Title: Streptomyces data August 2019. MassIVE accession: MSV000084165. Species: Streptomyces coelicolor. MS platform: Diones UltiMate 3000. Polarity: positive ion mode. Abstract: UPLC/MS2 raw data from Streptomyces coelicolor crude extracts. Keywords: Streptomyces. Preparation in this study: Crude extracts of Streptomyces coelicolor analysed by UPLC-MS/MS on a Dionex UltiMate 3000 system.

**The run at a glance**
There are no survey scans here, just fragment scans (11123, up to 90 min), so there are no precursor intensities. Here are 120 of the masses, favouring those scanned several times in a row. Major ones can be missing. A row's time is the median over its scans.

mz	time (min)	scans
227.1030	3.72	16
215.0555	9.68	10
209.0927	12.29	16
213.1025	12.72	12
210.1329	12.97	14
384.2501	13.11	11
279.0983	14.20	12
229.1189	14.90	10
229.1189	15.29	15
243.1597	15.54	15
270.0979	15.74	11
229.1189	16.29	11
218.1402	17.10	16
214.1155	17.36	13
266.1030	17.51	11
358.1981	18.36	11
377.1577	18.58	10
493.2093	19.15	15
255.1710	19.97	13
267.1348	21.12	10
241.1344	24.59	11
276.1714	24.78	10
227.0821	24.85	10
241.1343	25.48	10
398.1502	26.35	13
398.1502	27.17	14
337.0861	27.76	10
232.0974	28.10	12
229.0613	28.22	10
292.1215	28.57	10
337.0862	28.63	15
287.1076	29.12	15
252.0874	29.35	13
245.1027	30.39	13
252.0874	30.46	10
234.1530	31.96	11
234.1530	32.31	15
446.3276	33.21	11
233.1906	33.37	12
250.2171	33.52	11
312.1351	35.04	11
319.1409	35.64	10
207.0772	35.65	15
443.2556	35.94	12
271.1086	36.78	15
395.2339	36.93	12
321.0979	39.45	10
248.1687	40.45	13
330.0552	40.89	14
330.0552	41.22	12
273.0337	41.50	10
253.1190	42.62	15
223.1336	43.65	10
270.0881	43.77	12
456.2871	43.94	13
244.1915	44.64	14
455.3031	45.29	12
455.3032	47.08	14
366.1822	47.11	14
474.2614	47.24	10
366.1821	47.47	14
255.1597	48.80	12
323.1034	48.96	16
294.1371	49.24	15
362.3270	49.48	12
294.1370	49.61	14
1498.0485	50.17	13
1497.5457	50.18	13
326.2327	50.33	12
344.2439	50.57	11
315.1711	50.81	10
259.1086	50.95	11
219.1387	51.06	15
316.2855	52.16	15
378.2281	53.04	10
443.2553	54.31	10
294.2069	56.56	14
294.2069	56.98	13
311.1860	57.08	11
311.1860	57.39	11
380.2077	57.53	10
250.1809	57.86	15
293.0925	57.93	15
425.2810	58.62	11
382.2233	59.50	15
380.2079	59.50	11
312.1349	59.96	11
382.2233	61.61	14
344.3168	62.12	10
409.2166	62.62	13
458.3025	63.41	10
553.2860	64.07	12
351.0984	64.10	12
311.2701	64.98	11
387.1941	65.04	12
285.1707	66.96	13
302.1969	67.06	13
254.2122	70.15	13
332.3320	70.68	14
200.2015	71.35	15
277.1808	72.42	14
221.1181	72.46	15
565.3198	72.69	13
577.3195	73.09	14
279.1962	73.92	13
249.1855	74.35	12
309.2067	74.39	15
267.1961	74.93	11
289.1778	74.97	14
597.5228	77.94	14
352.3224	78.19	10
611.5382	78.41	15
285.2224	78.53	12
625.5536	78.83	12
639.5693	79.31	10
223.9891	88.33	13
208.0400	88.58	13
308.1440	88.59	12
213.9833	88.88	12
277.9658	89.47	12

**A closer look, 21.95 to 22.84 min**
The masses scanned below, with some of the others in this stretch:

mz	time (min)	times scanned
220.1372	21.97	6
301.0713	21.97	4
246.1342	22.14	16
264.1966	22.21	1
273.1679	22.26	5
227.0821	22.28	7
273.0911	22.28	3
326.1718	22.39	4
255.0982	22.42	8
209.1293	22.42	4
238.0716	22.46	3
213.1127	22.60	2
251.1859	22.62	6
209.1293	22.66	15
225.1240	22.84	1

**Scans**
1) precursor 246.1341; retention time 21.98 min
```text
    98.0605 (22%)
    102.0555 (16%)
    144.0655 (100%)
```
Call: Likely formula C11H19NO5 ([M+H]+, ion C11H20NO5+). Confidence 0.99.
Peaks: m/z 98.0605 C5H8NO+ loss of C6H12O4; m/z 102.0555 C4H8NO2+ loss of C7H12O3; m/z 144.0655 C6H10NO3+ loss of C5H10O2

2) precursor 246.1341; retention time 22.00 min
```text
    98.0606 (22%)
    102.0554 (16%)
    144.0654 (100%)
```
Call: Likely formula C11H19NO5 ([M+H]+, ion C11H20NO5+). Confidence 0.99.
Peaks: m/z 98.0606 C5H8NO+ loss of C6H12O4; m/z 102.0554 C4H8NO2+ loss of C7H12O3; m/z 144.0654 C6H10NO3+ loss of C5H10O2

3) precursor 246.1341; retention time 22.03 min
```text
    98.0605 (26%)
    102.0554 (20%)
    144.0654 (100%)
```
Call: Likely formula C11H19NO5 ([M+H]+, ion C11H20NO5+). Confidence 0.99.
Peaks: m/z 98.0605 C5H8NO+ loss of C6H12O4; m/z 102.0554 C4H8NO2+ loss of C7H12O3; m/z 144.0654 C6H10NO3+ loss of C5H10O2

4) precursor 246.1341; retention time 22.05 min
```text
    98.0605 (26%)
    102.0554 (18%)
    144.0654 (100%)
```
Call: Likely formula C11H19NO5 ([M+H]+, ion C11H20NO5+). Confidence 0.99. Likely class: Carboxylic acids and derivatives.
Peaks: m/z 98.0605 C5H8NO+ loss of C6H12O4; m/z 102.0554 C4H8NO2+ loss of C7H12O3; m/z 144.0654 C6H10NO3+ loss of C5H10O2

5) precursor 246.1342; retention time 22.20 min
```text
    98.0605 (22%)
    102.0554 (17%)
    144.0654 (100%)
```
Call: Likely formula C11H19NO5 ([M+H]+, ion C11H20NO5+). Confidence 0.99.
Peaks: m/z 98.0605 C5H8NO+ loss of C6H12O4; m/z 102.0554 C4H8NO2+ loss of C7H12O3; m/z 144.0654 C6H10NO3+ loss of C5H10O2

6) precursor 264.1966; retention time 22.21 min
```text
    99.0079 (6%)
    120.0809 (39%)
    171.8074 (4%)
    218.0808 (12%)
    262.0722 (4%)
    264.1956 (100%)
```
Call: Likely formula C16H25NO2 ([M+H]+, ion C16H26NO2+). Confidence 0.83.
Peaks: m/z 120.0809 C8H10N+ loss of C8H16O2; m/z 264.1956 C16H26NO2+ precursor

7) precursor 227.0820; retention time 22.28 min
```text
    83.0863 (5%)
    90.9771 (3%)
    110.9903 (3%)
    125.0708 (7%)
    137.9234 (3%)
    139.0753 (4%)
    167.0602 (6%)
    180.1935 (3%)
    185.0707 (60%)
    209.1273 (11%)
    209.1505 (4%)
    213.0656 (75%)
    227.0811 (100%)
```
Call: Composition C13H11N2O2+; not identified further. Confidence 1.00.
Peaks: m/z 167.0602 C11H7N2+ loss of C2H4O2; m/z 185.0707 C11H9N2O+ loss of C2H2O; m/z 213.0656 C12H9N2O2+ loss of CH2; m/z 227.0811 C13H11N2O2+ precursor

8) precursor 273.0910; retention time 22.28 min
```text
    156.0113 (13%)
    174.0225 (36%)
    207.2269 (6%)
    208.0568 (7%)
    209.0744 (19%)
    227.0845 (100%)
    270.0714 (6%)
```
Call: Likely formula C11H16N2O4S ([M+H]+, ion C11H17N2O4S+). Confidence 0.98. Likely class: Carboxylic acids and derivatives.
Chance of each structure for C11H16N2O4S [M+H]+: CC(O)c1nc(C(=O)NC(C(=O)O)C(C)C)cs1 (in silico), p=15%; COCc1nc(C(=O)NC(C(=O)O)C(C)C)cs1, p=4%; other, p=81%
Peaks: m/z 156.0113 C6H6NO2S+ loss of C5H11NO2; m/z 174.0225 C6H8NO3S+ loss of C5H9NO; m/z 209.0744 C10H13N2OS+ loss of CH2O2 + H2O; m/z 227.0845 C10H15N2O2S+ loss of CH2O2

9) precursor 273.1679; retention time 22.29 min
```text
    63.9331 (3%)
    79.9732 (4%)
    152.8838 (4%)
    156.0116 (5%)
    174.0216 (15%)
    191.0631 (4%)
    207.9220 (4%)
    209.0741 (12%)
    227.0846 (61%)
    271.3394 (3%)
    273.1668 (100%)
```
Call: Composition C12H26NaO5+; not identified further. This ion alone may not settle the call.

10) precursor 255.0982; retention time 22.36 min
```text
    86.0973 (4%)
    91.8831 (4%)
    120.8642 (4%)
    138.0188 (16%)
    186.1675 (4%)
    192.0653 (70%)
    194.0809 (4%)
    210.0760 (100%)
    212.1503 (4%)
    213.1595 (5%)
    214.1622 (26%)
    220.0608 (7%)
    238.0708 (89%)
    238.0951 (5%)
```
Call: Composition C11H15N2O5+; not identified further. Confidence 1.00.
Peaks: m/z 138.0188 C6H4NO3+ loss of C5H11NO2; m/z 192.0653 C10H10NO3+ loss of CH5NO2; m/z 194.0809 C10H12NO3+ loss of CH3NO2; m/z 210.0760 C10H12NO4+ loss of CH3NO; m/z 220.0608 C11H10NO4+ loss of H2O + NH3; m/z 238.0708 C11H12NO5+ loss of NH3

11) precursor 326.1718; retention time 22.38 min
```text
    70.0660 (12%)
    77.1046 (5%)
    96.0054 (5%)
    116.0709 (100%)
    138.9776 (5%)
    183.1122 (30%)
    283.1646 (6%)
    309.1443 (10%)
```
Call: Likely formula C15H23N3O5 ([M+H]+, ion C15H24N3O5+). Confidence 0.79.
Peaks: m/z 70.0660 C4H8N+; m/z 116.0709 C5H10NO2+; m/z 183.1122 C9H15N2O2+ loss of C6H9NO3; m/z 309.1443 C15H21N2O5+ loss of NH3

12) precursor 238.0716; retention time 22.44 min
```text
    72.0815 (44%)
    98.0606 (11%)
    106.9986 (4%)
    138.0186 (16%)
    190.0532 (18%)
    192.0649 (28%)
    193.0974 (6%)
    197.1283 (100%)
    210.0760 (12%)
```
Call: Composition C11H12NO5+; not identified further. This ion alone may not settle the call. Some main peaks are unassigned, so the spectrum may be mixed.

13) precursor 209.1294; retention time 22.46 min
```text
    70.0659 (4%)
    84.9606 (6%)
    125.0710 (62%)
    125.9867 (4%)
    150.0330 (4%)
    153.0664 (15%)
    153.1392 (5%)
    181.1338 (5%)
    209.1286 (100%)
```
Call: Composition C11H17N2O2+; not identified further. Confidence 0.97.
Peaks: m/z 70.0659 C4H8N+ loss of C7H9NO2; m/z 125.0710 C6H9N2O+ loss of C5H8O; m/z 153.0664 C7H9N2O2+ loss of C4H8; m/z 153.1392 C9H17N2+ loss of C2O2; m/z 181.1338 C10H17N2O+ loss of CO; m/z 209.1286 C11H17N2O2+ precursor

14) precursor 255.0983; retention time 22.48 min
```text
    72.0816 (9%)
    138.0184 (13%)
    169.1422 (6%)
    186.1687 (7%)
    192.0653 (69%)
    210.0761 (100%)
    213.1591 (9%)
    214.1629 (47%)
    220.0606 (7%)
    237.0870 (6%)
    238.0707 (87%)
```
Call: Composition C11H15N2O5+; not identified further. Confidence 1.00.
Peaks: m/z 72.0816 C4H10N+ loss of C7H5NO5; m/z 138.0184 C6H4NO3+ loss of C5H11NO2; m/z 192.0653 C10H10NO3+ loss of CH5NO2; m/z 210.0761 C10H12NO4+ loss of CH3NO; m/z 220.0606 C11H10NO4+ loss of H2O + NH3; m/z 237.0870 C11H13N2O4+ loss of H2O; m/z 238.0707 C11H12NO5+ loss of NH3

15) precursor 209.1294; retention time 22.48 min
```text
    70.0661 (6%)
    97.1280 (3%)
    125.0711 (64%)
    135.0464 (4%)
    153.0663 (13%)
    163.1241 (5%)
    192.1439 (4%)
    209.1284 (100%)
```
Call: Composition C11H17N2O2+; not identified further. Confidence 0.97.
Peaks: m/z 70.0661 C4H8N+ loss of C7H9NO2; m/z 125.0711 C6H9N2O+ loss of C5H8O; m/z 153.0663 C7H9N2O2+ loss of C4H8; m/z 163.1241 C10H15N2+ loss of CH2O2; m/z 209.1284 C11H17N2O2+ precursor

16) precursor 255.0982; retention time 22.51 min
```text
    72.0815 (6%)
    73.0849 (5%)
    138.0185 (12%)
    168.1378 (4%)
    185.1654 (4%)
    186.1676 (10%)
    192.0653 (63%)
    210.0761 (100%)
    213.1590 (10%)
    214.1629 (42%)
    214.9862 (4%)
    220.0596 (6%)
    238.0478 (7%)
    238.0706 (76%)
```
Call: Composition C11H15N2O5+; not identified further. Confidence 1.00.
Peaks: m/z 72.0815 C4H10N+ loss of C7H5NO5; m/z 138.0185 C6H4NO3+ loss of C5H11NO2; m/z 192.0653 C10H10NO3+ loss of CH5NO2; m/z 210.0761 C10H12NO4+ loss of CH3NO; m/z 238.0706 C11H12NO5+ loss of NH3

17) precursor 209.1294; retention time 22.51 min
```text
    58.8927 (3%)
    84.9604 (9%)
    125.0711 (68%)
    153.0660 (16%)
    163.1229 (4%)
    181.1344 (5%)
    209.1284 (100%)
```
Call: Composition C11H17N2O2+; not identified further. Confidence 0.97.
Peaks: m/z 125.0711 C6H9N2O+ loss of C5H8O; m/z 153.0660 C7H9N2O2+ loss of C4H8; m/z 163.1229 C10H15N2+ loss of CH2O2; m/z 181.1344 C10H17N2O+ loss of CO; m/z 209.1284 C11H17N2O2+ precursor

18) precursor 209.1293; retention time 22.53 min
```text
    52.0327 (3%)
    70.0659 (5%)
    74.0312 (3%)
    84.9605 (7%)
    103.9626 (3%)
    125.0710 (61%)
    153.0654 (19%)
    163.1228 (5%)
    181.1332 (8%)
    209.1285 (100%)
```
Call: Composition C11H17N2O2+; not identified further. Confidence 0.97.
Peaks: m/z 70.0659 C4H8N+ loss of C7H9NO2; m/z 125.0710 C6H9N2O+ loss of C5H8O; m/z 153.0654 C7H9N2O2+ loss of C4H8; m/z 163.1228 C10H15N2+ loss of CH2O2; m/z 181.1332 C10H17N2O+ loss of CO; m/z 209.1285 C11H17N2O2+ precursor

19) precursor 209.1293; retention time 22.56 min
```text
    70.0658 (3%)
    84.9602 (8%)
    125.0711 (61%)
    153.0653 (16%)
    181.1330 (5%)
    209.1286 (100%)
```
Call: Composition C11H17N2O2+; not identified further. Confidence 0.97.
Peaks: m/z 70.0658 C4H8N+ loss of C7H9NO2; m/z 125.0711 C6H9N2O+ loss of C5H8O; m/z 153.0653 C7H9N2O2+ loss of C4H8; m/z 181.1330 C10H17N2O+ loss of CO; m/z 209.1286 C11H17N2O2+ precursor

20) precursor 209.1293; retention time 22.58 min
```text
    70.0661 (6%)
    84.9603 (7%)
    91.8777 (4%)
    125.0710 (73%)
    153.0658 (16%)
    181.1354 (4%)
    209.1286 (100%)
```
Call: Composition C11H17N2O2+; not identified further. Confidence 0.97.
Peaks: m/z 70.0661 C4H8N+ loss of C7H9NO2; m/z 125.0710 C6H9N2O+ loss of C5H8O; m/z 153.0658 C7H9N2O2+ loss of C4H8; m/z 209.1286 C11H17N2O2+ precursor

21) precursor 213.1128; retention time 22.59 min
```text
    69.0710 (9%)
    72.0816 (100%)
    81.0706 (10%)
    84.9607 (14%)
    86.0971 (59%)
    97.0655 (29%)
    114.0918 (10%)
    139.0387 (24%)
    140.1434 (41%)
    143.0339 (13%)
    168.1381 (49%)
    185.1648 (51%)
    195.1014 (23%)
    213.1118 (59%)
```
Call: Neutral losses: H2O to 195.1014. Low-mass fragments fit 143.0339 C6H7O4+, 139.0387 C7H7O3+. No confident formula. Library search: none.

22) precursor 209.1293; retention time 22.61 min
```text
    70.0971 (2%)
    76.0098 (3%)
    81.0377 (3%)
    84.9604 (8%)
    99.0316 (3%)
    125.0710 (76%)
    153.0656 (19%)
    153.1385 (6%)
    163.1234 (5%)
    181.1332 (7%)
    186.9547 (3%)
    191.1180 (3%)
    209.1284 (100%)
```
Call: Composition C11H17N2O2+; not identified further. Confidence 0.97.
Peaks: m/z 125.0710 C6H9N2O+ loss of C5H8O; m/z 153.0656 C7H9N2O2+ loss of C4H8; m/z 153.1385 C9H17N2+ loss of C2O2; m/z 163.1234 C10H15N2+ loss of CH2O2; m/z 181.1332 C10H17N2O+ loss of CO; m/z 191.1180 C11H15N2O+ loss of H2O; m/z 209.1284 C11H17N2O2+ precursor

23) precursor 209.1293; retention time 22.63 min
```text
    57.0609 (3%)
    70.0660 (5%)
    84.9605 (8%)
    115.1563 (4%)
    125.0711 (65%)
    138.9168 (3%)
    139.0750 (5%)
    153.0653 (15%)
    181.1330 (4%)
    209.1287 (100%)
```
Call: Composition C11H17N2O2+; not identified further. Confidence 0.97.
Peaks: m/z 70.0660 C4H8N+ loss of C7H9NO2; m/z 125.0711 C6H9N2O+ loss of C5H8O; m/z 139.0750 C8H11O2+ loss of C3H6N2; m/z 153.0653 C7H9N2O2+ loss of C4H8; m/z 181.1330 C10H17N2O+ loss of CO; m/z 209.1287 C11H17N2O2+ precursor

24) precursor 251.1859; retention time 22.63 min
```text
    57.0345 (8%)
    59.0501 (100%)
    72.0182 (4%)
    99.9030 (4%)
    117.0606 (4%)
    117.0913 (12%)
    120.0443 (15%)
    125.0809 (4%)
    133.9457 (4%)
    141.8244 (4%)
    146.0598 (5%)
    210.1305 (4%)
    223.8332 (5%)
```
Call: Likely formula C12H26O5 ([M+H]+, ion C12H27O5+). This scan alone may not settle the call. Confidence 0.93.
Chance of each structure for C12H26O5 [M+H]+: Tetrapropylene glycol, CC(O)COC(C)COC(C)COC(C)CO, p=48%; CC(O)COCC(C)OC(C)COCC(C)O, p=6%; 1-[2-[2-(2-hydroxypropoxy)propoxy]propoxy]propan-2-ol, CC(O)COCC(C)OCC(C)OCC(C)O, p=5%; 3-[3-[3-(3-hydroxypropoxy)propoxy]propoxy]propan-1-ol, OCCCOCCCOCCCOCCCO, p=3%; other, p=38%
Peaks: m/z 57.0345 C3H5O+; m/z 59.0501 C3H7O+ loss of C9H20O4; m/z 117.0913 C6H13O2+ loss of C6H14O3

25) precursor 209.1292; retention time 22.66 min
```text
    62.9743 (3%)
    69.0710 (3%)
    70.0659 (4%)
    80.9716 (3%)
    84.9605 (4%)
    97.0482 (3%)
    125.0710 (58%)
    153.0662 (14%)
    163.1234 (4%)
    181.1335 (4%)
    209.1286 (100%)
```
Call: Composition C11H17N2O2+; not identified further. Confidence 0.97.
Peaks: m/z 70.0659 C4H8N+ loss of C7H9NO2; m/z 125.0710 C6H9N2O+ loss of C5H8O; m/z 153.0662 C7H9N2O2+ loss of C4H8; m/z 163.1234 C10H15N2+ loss of CH2O2; m/z 181.1335 C10H17N2O+ loss of CO; m/z 209.1286 C11H17N2O2+ precursor

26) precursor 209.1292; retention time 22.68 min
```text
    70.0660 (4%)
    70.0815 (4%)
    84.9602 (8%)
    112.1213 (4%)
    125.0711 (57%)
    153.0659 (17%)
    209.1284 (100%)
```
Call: Composition C11H17N2O2+; not identified further. Confidence 0.97.
Peaks: m/z 70.0660 C4H8N+ loss of C7H9NO2; m/z 125.0711 C6H9N2O+ loss of C5H8O; m/z 153.0659 C7H9N2O2+ loss of C4H8; m/z 209.1284 C11H17N2O2+ precursor

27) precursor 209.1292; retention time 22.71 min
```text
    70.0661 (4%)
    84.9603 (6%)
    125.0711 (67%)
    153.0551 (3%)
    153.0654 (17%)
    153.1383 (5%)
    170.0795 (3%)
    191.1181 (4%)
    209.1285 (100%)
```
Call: Composition C11H17N2O2+; not identified further. Confidence 0.97.
Peaks: m/z 70.0661 C4H8N+ loss of C7H9NO2; m/z 125.0711 C6H9N2O+ loss of C5H8O; m/z 153.0654 C7H9N2O2+ loss of C4H8; m/z 153.1383 C9H17N2+ loss of C2O2; m/z 191.1181 C11H15N2O+ loss of H2O; m/z 209.1285 C11H17N2O2+ precursor

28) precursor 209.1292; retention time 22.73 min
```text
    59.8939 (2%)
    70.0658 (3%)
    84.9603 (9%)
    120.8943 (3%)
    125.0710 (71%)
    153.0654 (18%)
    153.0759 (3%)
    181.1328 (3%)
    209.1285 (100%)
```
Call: Composition C11H17N2O2+; not identified further. Confidence 0.97.
Peaks: m/z 70.0658 C4H8N+ loss of C7H9NO2; m/z 125.0710 C6H9N2O+ loss of C5H8O; m/z 153.0654 C7H9N2O2+ loss of C4H8; m/z 181.1328 C10H17N2O+ loss of CO; m/z 209.1285 C11H17N2O2+ precursor

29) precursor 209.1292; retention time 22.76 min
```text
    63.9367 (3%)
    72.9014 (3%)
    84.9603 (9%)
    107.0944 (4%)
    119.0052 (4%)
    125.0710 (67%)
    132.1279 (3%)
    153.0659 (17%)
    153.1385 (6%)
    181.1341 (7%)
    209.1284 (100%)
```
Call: Composition C11H17N2O2+; not identified further. Confidence 0.97.
Peaks: m/z 125.0710 C6H9N2O+ loss of C5H8O; m/z 153.0659 C7H9N2O2+ loss of C4H8; m/z 153.1385 C9H17N2+ loss of C2O2; m/z 181.1341 C10H17N2O+ loss of CO; m/z 209.1284 C11H17N2O2+ precursor

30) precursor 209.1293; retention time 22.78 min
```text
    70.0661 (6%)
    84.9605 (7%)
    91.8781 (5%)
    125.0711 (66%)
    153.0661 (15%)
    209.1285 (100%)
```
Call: Composition C11H17N2O2+; not identified further. Confidence 0.99.
Peaks: m/z 70.0661 C4H8N+ loss of C7H9NO2; m/z 125.0711 C6H9N2O+ loss of C5H8O; m/z 153.0661 C7H9N2O2+ loss of C4H8; m/z 209.1285 C11H17N2O2+ precursor

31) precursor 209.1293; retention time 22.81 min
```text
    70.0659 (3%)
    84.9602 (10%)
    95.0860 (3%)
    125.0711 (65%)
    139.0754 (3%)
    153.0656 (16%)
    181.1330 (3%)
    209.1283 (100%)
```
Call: Composition C11H17N2O2+; not identified further. Confidence 0.97.
Peaks: m/z 70.0659 C4H8N+ loss of C7H9NO2; m/z 95.0860 C7H11+ loss of C4H6N2O2; m/z 125.0711 C6H9N2O+ loss of C5H8O; m/z 139.0754 C8H11O2+ loss of C3H6N2; m/z 153.0656 C7H9N2O2+ loss of C4H8; m/z 181.1330 C10H17N2O+ loss of CO; m/z 209.1283 C11H17N2O2+ precursor

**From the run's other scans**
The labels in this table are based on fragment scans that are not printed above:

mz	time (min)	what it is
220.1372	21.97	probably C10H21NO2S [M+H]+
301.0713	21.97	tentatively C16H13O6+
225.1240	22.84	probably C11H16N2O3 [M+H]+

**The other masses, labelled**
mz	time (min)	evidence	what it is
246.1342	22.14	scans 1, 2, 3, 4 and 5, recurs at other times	probably C11H19NO5 [M+H]+ (perhaps background, or a peak's tail)
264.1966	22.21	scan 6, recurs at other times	probably C16H25NO2 [M+H]+ (perhaps background, or a peak's tail)
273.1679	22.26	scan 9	probably C12H26NaO5+
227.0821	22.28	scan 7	C13H11N2O2+
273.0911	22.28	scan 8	probably C11H16N2O4S [M+H]+
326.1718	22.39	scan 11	probably C15H23N3O5 [M+H]+
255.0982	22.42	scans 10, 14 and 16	C11H15N2O5+
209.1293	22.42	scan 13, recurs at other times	C11H17N2O2+ (perhaps background, or a peak's tail)
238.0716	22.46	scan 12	probably C11H12NO5+ (the spectrum may be mixed)
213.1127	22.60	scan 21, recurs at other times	unknown (perhaps background, or a peak's tail)
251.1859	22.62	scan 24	probably C12H26O5 [M+H]+
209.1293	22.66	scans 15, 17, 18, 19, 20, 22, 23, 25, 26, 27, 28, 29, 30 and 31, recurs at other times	C11H17N2O2+ (perhaps background, or a peak's tail)